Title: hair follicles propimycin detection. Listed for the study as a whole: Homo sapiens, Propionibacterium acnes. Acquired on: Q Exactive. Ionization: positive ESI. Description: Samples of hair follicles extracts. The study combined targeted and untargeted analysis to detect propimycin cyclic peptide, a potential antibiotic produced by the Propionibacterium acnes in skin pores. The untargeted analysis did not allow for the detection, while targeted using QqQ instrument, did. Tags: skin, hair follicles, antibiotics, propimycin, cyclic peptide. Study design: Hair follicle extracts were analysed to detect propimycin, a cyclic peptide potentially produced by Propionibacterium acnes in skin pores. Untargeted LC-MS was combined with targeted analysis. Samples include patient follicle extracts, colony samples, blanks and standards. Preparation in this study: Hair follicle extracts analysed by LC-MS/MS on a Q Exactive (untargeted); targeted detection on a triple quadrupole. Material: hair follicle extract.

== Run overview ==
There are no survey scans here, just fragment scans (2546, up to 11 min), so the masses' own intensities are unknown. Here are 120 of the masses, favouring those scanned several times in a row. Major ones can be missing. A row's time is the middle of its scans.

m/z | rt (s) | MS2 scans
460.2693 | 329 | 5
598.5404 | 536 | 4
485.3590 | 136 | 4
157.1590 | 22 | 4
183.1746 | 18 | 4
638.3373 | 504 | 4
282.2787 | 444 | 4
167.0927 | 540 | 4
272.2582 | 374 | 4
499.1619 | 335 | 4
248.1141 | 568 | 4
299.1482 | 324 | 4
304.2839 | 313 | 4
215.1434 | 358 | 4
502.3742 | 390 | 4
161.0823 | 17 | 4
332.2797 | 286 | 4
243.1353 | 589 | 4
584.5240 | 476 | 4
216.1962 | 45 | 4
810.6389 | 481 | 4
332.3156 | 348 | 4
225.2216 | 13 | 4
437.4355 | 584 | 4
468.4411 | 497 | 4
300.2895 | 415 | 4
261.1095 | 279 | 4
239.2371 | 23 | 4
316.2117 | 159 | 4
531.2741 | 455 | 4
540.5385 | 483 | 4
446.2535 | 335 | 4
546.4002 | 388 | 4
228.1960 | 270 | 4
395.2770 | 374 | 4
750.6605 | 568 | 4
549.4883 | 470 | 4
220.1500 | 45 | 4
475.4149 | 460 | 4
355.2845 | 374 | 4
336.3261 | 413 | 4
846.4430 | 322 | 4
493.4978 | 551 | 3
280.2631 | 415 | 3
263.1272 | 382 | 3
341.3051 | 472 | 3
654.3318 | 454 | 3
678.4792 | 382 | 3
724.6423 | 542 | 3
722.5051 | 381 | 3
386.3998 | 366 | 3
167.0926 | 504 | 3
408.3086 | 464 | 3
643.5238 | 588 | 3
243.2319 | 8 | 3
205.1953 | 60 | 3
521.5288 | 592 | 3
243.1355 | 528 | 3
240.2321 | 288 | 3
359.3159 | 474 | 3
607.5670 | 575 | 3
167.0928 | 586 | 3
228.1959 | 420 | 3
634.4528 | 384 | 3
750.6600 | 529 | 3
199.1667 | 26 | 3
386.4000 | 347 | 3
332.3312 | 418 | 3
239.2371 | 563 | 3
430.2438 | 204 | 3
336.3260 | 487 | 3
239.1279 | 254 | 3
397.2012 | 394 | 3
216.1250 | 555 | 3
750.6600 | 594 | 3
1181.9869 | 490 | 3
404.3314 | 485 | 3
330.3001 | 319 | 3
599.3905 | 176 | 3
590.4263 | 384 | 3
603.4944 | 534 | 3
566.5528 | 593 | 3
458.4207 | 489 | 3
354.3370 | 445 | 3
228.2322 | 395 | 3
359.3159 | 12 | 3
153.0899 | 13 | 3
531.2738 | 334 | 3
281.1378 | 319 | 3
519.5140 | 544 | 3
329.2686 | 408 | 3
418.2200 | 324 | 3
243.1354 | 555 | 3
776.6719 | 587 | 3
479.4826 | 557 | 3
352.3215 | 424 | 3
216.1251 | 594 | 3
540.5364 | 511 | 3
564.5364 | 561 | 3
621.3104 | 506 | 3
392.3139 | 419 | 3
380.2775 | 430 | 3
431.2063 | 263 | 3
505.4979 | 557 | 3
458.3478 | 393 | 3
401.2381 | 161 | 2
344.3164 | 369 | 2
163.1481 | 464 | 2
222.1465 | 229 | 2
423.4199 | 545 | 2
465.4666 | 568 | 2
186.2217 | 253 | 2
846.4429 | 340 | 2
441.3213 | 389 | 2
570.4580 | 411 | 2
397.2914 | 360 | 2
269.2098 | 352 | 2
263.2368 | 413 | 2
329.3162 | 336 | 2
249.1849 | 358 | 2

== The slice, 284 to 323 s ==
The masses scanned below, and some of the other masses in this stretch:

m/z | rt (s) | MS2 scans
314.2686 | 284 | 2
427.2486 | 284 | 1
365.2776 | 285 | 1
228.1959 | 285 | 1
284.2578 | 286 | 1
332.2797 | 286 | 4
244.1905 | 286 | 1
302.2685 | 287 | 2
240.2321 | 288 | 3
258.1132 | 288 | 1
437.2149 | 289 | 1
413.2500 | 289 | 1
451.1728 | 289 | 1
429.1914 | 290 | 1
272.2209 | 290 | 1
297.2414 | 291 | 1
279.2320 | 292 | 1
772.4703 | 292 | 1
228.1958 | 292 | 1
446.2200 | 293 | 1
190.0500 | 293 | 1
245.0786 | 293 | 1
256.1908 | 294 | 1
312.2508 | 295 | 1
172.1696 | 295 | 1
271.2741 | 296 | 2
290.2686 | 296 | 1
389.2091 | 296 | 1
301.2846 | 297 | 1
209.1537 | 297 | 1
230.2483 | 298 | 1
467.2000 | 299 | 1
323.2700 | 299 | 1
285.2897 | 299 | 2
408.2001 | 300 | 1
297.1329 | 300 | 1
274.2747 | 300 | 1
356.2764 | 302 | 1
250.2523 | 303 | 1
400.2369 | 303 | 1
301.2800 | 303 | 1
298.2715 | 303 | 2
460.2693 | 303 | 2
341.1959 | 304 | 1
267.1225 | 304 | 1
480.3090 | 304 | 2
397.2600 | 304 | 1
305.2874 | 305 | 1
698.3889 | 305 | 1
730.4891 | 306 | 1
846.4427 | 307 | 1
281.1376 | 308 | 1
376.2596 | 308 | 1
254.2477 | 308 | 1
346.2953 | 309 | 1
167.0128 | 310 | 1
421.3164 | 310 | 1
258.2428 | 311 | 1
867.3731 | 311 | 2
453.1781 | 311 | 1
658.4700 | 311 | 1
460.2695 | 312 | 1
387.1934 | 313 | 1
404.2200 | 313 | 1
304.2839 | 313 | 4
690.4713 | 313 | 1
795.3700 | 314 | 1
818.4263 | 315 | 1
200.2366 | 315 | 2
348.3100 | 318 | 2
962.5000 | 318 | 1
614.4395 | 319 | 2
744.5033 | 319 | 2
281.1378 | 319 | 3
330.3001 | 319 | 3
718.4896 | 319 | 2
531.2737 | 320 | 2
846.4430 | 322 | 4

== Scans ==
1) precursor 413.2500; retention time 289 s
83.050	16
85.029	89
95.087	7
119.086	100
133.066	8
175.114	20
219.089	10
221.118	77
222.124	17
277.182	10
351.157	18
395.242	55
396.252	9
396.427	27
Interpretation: Small ions: 119.086 C9H11+, 85.029 C4H5O2+, 83.050 C5H7O+. No confident formula. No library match.

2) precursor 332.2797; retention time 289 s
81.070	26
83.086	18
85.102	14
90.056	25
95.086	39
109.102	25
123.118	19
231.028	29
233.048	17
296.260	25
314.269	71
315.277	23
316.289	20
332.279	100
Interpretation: Ion C18H38NO4+, likely [M+H]+ of C18H37NO4; structure open. Confidence 0.72.
Annotated peaks: 332.279 precursor | 314.269 C18H36NO3+ (H2O lost) | 296.260 C18H34NO2+ (2 H2O lost) | 95.086 C7H11+ | 90.056 C3H8NO2+ | 85.102 C6H13+ | 83.086 C6H11+ | 81.070 C6H9+

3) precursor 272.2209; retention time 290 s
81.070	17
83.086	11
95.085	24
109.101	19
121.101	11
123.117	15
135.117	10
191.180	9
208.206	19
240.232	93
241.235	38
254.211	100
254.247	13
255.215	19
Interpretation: Ion C15H30NO3+, likely [M+H]+ of C15H29NO3; structure open. Confidence 0.86.
Annotated peaks: 254.211 C15H28NO2+ (H2O lost) | 208.206 C14H26N+ (CH2O2 + H2O lost) | 191.180 C14H23+ | 109.101 C8H13+ | 95.085 C7H11+ | 83.086 C6H11+ | 81.070 C6H9+

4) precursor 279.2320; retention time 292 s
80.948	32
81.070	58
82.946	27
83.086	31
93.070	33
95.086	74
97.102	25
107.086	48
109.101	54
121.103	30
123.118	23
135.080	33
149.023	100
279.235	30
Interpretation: Composition C18H31O2+; not identified further. A better scan would help confirm this.

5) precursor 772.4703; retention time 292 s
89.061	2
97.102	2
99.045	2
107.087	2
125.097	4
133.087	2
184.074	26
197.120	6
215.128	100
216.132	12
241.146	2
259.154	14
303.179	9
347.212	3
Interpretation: Tentative composition C36H70NO16+. Confidence 0.54.
Ranked candidates for C36H66O16 [M+NH4]+: O=C(O)CCCCCCCC(=O)OCCOCCOCCOCCOCCOCCOCCOCCOCCOC(=O)CCCCCCCC(=O)O (in silico) 15% | other 85%
Annotated peaks: 303.179 C15H27O6+ | 259.154 C13H23O5+ | 215.128 C11H19O4+

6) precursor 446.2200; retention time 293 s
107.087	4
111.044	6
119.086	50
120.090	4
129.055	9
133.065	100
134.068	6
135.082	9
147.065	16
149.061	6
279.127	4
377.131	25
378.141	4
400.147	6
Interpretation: Small ions: 129.055 C6H9O3+, 119.086 C9H11+, 111.044 C6H7O2+. No confident formula. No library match.

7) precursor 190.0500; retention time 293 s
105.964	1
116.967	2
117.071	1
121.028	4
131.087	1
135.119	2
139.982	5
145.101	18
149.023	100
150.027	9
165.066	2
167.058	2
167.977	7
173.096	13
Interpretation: Tentative composition C10H8NO3+. The call may need more than this one scan. Confidence 0.83.
Annotated peaks: 149.023 C8H5O3+ (C2H3N lost) | 121.028 C7H5O2+ (C3H3NO lost)

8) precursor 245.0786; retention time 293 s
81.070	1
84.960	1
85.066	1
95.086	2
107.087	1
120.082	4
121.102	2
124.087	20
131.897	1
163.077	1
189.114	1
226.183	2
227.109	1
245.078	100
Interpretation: Small ions: 95.086 C7H11+, 81.070 C6H9+. No confident formula. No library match.

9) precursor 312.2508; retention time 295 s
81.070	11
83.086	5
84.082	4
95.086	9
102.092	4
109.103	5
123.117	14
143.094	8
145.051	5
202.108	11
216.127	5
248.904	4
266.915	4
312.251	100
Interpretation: Tentative composition C16H35NNaO3+. This ion alone may not settle the call.

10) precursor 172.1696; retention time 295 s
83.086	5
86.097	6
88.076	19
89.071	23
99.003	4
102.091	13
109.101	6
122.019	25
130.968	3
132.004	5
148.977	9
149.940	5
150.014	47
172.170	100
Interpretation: Composition C10H22NO+; not identified further.

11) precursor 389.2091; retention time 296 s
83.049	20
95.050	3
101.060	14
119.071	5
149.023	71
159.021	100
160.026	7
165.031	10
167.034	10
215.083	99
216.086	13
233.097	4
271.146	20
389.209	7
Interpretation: [M+H]+ of C19H33O6P; best candidate, uncertain: CC(C)(C)c1ccc(OP(O)OCC(CO)(CO)CO)c(C(C)(C)C)c1. Confidence 0.50. Likely class: Benzene and substituted derivatives.
Ranked candidates for C19H33O6P [M+H]+: CC(C)(C)c1ccc(OP(O)OCC(CO)(CO)CO)c(C(C)(C)C)c1 50% | other 50%
Annotated peaks: 389.209 precursor | 271.146 C14H24O3P+ | 215.083 C10H16O3P+ | 165.031 C5H10O4P+ | 159.021 C6H8O3P+ | 149.023 C8H5O3+ | 119.071 C5H11O3+ | 101.060 C5H9O2+ | 83.049 C5H7O+

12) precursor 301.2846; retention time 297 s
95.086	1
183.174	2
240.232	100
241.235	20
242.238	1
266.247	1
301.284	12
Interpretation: [M+H]+ of C17H36N2O2; probably lauramidopropyl dimethylamine oxide, CCCCCCCCCCCC(=O)NCCC[N+](C)(C)[O-] or a near isomer. Confidence 0.76. Likely class: Fatty Acyls.
Annotated peaks: 301.284 precursor | 240.232 C15H30NO+ (C2H7NO lost)

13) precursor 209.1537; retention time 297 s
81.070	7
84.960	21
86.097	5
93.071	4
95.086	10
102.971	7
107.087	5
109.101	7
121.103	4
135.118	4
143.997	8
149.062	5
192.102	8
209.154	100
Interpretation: Small ions: 109.101 C8H13+, 95.086 C7H11+, 93.071 C7H9+, 86.097 C5H12N+, 81.070 C6H9+. Possible markers: 86.097 (leucine or isoleucine immonium). No confident formula. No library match.

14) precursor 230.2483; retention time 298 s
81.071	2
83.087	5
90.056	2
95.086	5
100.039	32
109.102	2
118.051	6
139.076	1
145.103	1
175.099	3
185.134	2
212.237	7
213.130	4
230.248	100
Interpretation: Tentative composition C14H32NO+. May be an in-source fragment.

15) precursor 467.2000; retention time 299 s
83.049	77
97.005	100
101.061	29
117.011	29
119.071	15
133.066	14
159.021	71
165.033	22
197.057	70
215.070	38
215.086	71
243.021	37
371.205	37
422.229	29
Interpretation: Small ions: 83.049 C5H7O+. No confident formula. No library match.

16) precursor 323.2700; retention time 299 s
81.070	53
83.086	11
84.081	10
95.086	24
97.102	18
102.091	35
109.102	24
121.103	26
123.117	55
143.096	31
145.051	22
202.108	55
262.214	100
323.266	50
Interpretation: Small ions: 97.102 C7H13+, 95.086 C7H11+, 84.081 C5H10N+, 83.086 C6H11+, 81.070 C6H9+. No confident formula. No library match.

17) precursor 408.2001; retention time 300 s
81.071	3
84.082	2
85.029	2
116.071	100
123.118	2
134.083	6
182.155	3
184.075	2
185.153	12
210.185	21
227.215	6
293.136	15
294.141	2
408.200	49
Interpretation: Small ions: 116.071 C5H10NO2+. Ranked ion formulas (unconfirmed): C19H31NNaO7+ 0.13. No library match.

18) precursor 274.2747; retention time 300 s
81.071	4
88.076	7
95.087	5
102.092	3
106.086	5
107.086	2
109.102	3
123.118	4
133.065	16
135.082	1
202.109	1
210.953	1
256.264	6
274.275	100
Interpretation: Composition C16H36NO2+; not identified further.

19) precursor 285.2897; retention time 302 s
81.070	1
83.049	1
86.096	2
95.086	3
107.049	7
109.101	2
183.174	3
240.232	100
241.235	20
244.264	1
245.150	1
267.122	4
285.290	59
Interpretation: [M+H]+ of C17H36N2O; probably N-[3-(Dimethylamino)propyl]dodecanamide, CCCCCCCCCCCC(=O)NCCCN(C)C or a near isomer. Confidence 0.90. Likely class: Fatty Acyls.
Annotated peaks: 285.290 precursor | 240.232 C15H30NO+ (C2H7N lost)

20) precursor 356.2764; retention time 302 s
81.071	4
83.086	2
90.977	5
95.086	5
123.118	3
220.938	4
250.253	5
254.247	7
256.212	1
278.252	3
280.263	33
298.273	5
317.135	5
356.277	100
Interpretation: Small ions: 95.086 C7H11+, 83.086 C6H11+, 81.071 C6H9+. No confident formula. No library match.

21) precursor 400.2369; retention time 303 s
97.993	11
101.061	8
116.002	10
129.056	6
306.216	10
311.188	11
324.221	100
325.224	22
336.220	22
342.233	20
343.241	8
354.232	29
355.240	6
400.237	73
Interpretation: Neutral losses: CH2O2 to 354.232, CH2O2 + H2O to 336.220. No confident formula. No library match.

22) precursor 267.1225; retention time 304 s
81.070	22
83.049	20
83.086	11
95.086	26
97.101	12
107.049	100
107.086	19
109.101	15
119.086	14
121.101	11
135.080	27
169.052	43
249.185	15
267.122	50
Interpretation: Tentative composition C14H19O5+. Confidence 0.69.
Annotated peaks: 267.122 precursor | 135.080 C9H11O+ | 119.086 C9H11+ | 109.101 C8H13+ | 107.086 C8H11+ | 107.049 C7H7O+ | 97.101 C7H13+ | 95.086 C7H11+ | 83.086 C6H11+ | 83.049 C5H7O+ | 81.070 C6H9+

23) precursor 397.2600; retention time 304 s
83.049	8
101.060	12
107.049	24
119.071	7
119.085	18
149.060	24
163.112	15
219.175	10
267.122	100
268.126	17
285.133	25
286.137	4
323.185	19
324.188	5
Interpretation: [M+H]+ of C22H36O6; best candidate, uncertain: CC(C)(C)c1cc(CCC(=O)OCC(CO)(CO)CO)cc(C(C)(C)C)c1O. Confidence 0.70.
Ranked candidates for C22H36O6 [M+H]+: CC(C)(C)c1cc(CCC(=O)OCC(CO)(CO)CO)cc(C(C)(C)C)c1O 70% | CC(C)(C)c1cc(CCC(=O)C(O)C(CO)(CO)CO)cc(C(C)(C)C)c1O 3% | other 27%
Annotated peaks: 323.185 C18H27O5+ (C4H10O lost) | 285.133 C14H21O6+ | 267.122 C14H19O5+ | 219.175 C15H23O+ | 163.112 C11H15O+ | 149.060 C9H9O2+ | 119.085 C9H11+ | 119.071 C5H11O3+ | 107.049 C7H7O+ | 101.060 C5H9O2+ | 83.049 C5H7O+

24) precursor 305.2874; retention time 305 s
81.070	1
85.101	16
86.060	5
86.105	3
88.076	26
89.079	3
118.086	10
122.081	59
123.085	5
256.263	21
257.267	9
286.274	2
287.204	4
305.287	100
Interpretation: Tentatively N,N-bis(2-hydroxyethyl)tridecan-1-amine oxide, CCCCCCCCCCCCC[N+]([O-])(CCO)CCO or a related isomer (C17H37NO3, [M+H]+). The selected precursor is its M+1 isotope peak. Confidence 0.50.

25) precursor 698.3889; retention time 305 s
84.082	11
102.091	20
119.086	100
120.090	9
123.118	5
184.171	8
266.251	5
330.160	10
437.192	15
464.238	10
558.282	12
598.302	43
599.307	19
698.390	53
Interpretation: Small ions: 119.086 C9H11+, 84.082 C5H10N+. No confident formula. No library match.

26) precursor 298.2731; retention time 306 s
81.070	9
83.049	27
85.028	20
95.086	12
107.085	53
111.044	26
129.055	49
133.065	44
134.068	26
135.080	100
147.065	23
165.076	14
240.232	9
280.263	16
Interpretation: Composition C18H36NO2+; not identified further. A better scan would help confirm this. Confidence 0.91.
Annotated peaks: 280.263 C18H34NO+ (H2O lost) | 240.232 C15H30NO+ (C3H6O lost) | 135.080 C9H11O+ | 111.044 C6H7O2+ | 107.085 C8H11+ | 95.086 C7H11+ | 85.028 C4H5O2+ | 83.049 C5H7O+ | 81.070 C6H9+

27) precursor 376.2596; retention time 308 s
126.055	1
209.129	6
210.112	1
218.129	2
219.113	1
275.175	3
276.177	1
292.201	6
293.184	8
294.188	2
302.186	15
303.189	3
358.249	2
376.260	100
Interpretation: Likely CC(C)(C)C(=O)Nc1cc(NC(=O)C(C)(C)C)cc(NC(=O)C(C)(C)C)c1 (C21H33N3O3, [M+H]+). Confidence 0.75.
Ranked candidates for C21H33N3O3 [M+H]+: CC(C)(C)C(=O)Nc1cc(NC(=O)C(C)(C)C)cc(NC(=O)C(C)(C)C)c1 75% | other 25%
Annotated peaks: 376.260 precursor | 358.249 C21H32N3O2+ (H2O lost) | 302.186 C17H24N3O2+ (C4H10O lost) | 292.201 C16H26N3O2+ (piece *Nc1cc(NC(=O)C(C)(C)C)cc(NC(=O)C(C)(C)C)c1) | 275.175 C16H23N2O2+ (piece *c1cc(NC(=O)C(C)(C)C)cc(NC(=O)C(C)(C)C)c1) | 219.113 C12H15N2O2+ | 218.129 C12H16N3O+ | 210.112 C11H16NO3+ | 209.129 C11H17N2O2+ | 126.055 C6H8NO2+

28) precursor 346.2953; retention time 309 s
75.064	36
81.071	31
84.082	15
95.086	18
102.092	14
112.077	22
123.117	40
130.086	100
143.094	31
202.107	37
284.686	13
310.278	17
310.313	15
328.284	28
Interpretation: Ion C19H40NO4+, likely [M+H]+ of C19H39NO4; structure open. Confidence 0.79.
Annotated peaks: 328.284 C19H38NO3+ (H2O lost) | 130.086 C6H12NO2+ | 102.092 C5H12NO+ | 95.086 C7H11+ | 84.082 C5H10N+ | 81.071 C6H9+

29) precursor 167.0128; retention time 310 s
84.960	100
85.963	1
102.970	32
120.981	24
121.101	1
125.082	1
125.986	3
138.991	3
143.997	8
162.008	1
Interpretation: Likely inorganic or metal-containing ion. Confidence 0.80.

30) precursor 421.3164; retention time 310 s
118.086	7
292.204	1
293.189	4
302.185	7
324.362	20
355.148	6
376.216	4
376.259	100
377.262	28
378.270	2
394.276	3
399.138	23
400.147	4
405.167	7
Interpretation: Neutral losses: C2H7N to 376.259. Small ions: 118.086 C5H12NO2+. No confident formula. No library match.

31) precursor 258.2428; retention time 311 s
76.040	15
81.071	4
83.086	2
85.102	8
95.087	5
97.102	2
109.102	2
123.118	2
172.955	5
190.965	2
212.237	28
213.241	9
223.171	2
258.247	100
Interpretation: Neutral losses: CH2O2 to 212.237. Small ions: 97.102 C7H13+, 85.102 C6H13+, 83.086 C6H11+, 76.040 C2H6NO2+. No confident formula. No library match.

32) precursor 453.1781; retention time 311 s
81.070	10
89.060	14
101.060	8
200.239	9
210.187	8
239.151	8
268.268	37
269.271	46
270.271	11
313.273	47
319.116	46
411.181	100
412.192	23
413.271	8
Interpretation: Small ions: 101.060 C5H9O2+, 89.060 C4H9O2+, 81.070 C6H9+. No confident formula. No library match.

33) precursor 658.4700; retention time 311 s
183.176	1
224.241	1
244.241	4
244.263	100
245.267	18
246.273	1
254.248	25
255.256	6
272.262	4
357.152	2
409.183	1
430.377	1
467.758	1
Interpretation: Ranked ion formulas (unconfirmed): C39H64NO7+ 0.15. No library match.

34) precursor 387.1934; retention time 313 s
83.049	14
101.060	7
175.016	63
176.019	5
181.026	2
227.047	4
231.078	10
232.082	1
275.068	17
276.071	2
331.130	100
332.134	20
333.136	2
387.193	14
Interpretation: Tentative composition C19H32O6P+. Confidence 0.66.
Ranked candidates for C19H31O6P [M+H]+: CC(C)(C)c1ccc(OP2(=O)OCC(CO)(CO)CO2)c(C(C)(C)C)c1 (in silico) 18% | other 82%
Annotated peaks: 387.193 precursor | 331.130 C15H24O6P+ (C4H8 lost) | 275.068 C11H16O6P+ | 231.078 C10H16O4P+ | 227.047 C10H12O4P+ | 175.016 C6H8O4P+ | 101.060 C5H9O2+ | 83.049 C5H7O+

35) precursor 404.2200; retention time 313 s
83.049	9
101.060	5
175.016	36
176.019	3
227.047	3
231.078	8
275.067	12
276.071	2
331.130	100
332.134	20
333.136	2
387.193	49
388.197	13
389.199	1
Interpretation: Likely metal adduct ion. Confidence 0.57.

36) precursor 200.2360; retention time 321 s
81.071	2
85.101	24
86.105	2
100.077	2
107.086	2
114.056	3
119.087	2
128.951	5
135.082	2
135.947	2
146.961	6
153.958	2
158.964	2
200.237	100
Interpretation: Tentative composition C13H30N+. Confidence 0.78. Likely class: Organonitrogen compounds.
Annotated peaks: 200.237 precursor | 85.101 C6H13+

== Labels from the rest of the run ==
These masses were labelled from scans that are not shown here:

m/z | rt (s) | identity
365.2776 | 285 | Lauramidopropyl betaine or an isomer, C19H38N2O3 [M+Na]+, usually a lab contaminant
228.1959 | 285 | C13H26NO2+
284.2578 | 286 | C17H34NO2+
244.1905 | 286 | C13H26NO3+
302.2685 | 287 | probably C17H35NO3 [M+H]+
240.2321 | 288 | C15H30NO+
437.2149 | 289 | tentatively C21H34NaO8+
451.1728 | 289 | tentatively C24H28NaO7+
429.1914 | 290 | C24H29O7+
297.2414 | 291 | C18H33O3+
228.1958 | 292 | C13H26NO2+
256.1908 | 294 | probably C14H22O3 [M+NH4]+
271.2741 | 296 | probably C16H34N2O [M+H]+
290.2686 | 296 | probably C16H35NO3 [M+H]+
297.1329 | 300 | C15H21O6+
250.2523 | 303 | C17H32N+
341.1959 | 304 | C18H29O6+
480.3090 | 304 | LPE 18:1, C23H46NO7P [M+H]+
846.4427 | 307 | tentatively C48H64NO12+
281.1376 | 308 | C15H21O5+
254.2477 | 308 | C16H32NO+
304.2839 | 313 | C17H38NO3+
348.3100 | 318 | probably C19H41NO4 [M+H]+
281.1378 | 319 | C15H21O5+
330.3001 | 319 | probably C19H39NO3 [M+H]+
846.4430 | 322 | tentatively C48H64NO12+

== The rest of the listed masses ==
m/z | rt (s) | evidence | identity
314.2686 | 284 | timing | probably [M+H-H2O]+ of the molecule that gives 332.2797 (C18H37NO4)
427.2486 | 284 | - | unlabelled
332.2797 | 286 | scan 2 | probably C18H37NO4 [M+H]+
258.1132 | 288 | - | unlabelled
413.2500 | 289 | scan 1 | unlabelled
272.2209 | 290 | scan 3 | probably C15H29NO3 [M+H]+
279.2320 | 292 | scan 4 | probably C18H31O2+
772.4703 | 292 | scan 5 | tentatively C36H70NO16+
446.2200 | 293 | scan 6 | unlabelled
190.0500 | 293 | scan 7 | tentatively C10H8NO3+
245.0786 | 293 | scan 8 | unlabelled
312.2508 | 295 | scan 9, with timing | probably [M+Na]+ of the molecule that gives 290.2686 (C16H35NO3)
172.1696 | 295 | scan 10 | probably C10H22NO+
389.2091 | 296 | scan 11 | tentatively CC(C)(C)c1ccc(OP(O)OCC(CO)(CO)CO)c(C(C)(C)C)c1, C19H33O6P [M+H]+
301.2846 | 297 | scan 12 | likely lauramidopropyl dimethylamine oxide or an isomer, C17H36N2O2 [M+H]+, usually a lab contaminant
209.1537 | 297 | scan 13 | unlabelled
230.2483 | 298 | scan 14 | tentatively C14H32NO+
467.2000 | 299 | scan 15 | unlabelled
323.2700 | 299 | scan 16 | unlabelled
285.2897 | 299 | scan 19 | likely N-[3-(Dimethylamino)propyl]dodecanamide or an isomer, C17H36N2O [M+H]+, usually a lab contaminant
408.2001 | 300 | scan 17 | unlabelled
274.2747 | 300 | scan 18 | probably C16H36NO2+
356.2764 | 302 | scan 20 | unlabelled
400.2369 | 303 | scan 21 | unlabelled
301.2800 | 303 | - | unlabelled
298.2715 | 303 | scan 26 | probably C18H36NO2+
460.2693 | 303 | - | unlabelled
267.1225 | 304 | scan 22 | tentatively C14H19O5+
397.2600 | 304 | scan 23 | tentatively CC(C)(C)c1cc(CCC(=O)OCC(CO)(CO)CO)cc(C(C)(C)C)c1O, C22H36O6 [M+H]+, usually a lab contaminant
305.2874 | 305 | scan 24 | perhaps an isotope peak of C17H38NO3+
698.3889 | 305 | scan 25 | unlabelled
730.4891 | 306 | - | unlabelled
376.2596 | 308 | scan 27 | likely CC(C)(C)C(=O)Nc1cc(NC(=O)C(C)(C)C)cc(NC(=O)C(C)(C)C)c1, C21H33N3O3 [M+H]+, usually a lab contaminant
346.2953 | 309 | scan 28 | probably C19H39NO4 [M+H]+
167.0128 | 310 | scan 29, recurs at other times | probably an inorganic or metal-containing ion (perhaps background, or a peak's tail)
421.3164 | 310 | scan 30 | unlabelled
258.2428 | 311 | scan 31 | unlabelled
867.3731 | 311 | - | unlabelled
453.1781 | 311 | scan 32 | unlabelled
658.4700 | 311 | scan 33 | unlabelled
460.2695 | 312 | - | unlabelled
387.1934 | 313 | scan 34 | tentatively C19H32O6P+
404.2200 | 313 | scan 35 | probably a metal adduct ion
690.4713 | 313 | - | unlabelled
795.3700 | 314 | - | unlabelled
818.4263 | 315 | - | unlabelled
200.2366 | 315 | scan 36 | tentatively C13H30N+
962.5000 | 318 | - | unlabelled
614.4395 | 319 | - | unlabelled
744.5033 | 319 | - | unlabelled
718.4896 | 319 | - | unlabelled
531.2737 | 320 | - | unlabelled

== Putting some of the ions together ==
- At 286 s, 2 masses probably come from one molecule, C18H37NO4: 332.2797 [M+H]+ and 314.2686 [M+H-H2O]+.
- At 296 s, 2 masses probably come from one molecule, C16H35NO3: 290.2686 [M+H]+ and 312.2508 [M+Na]+.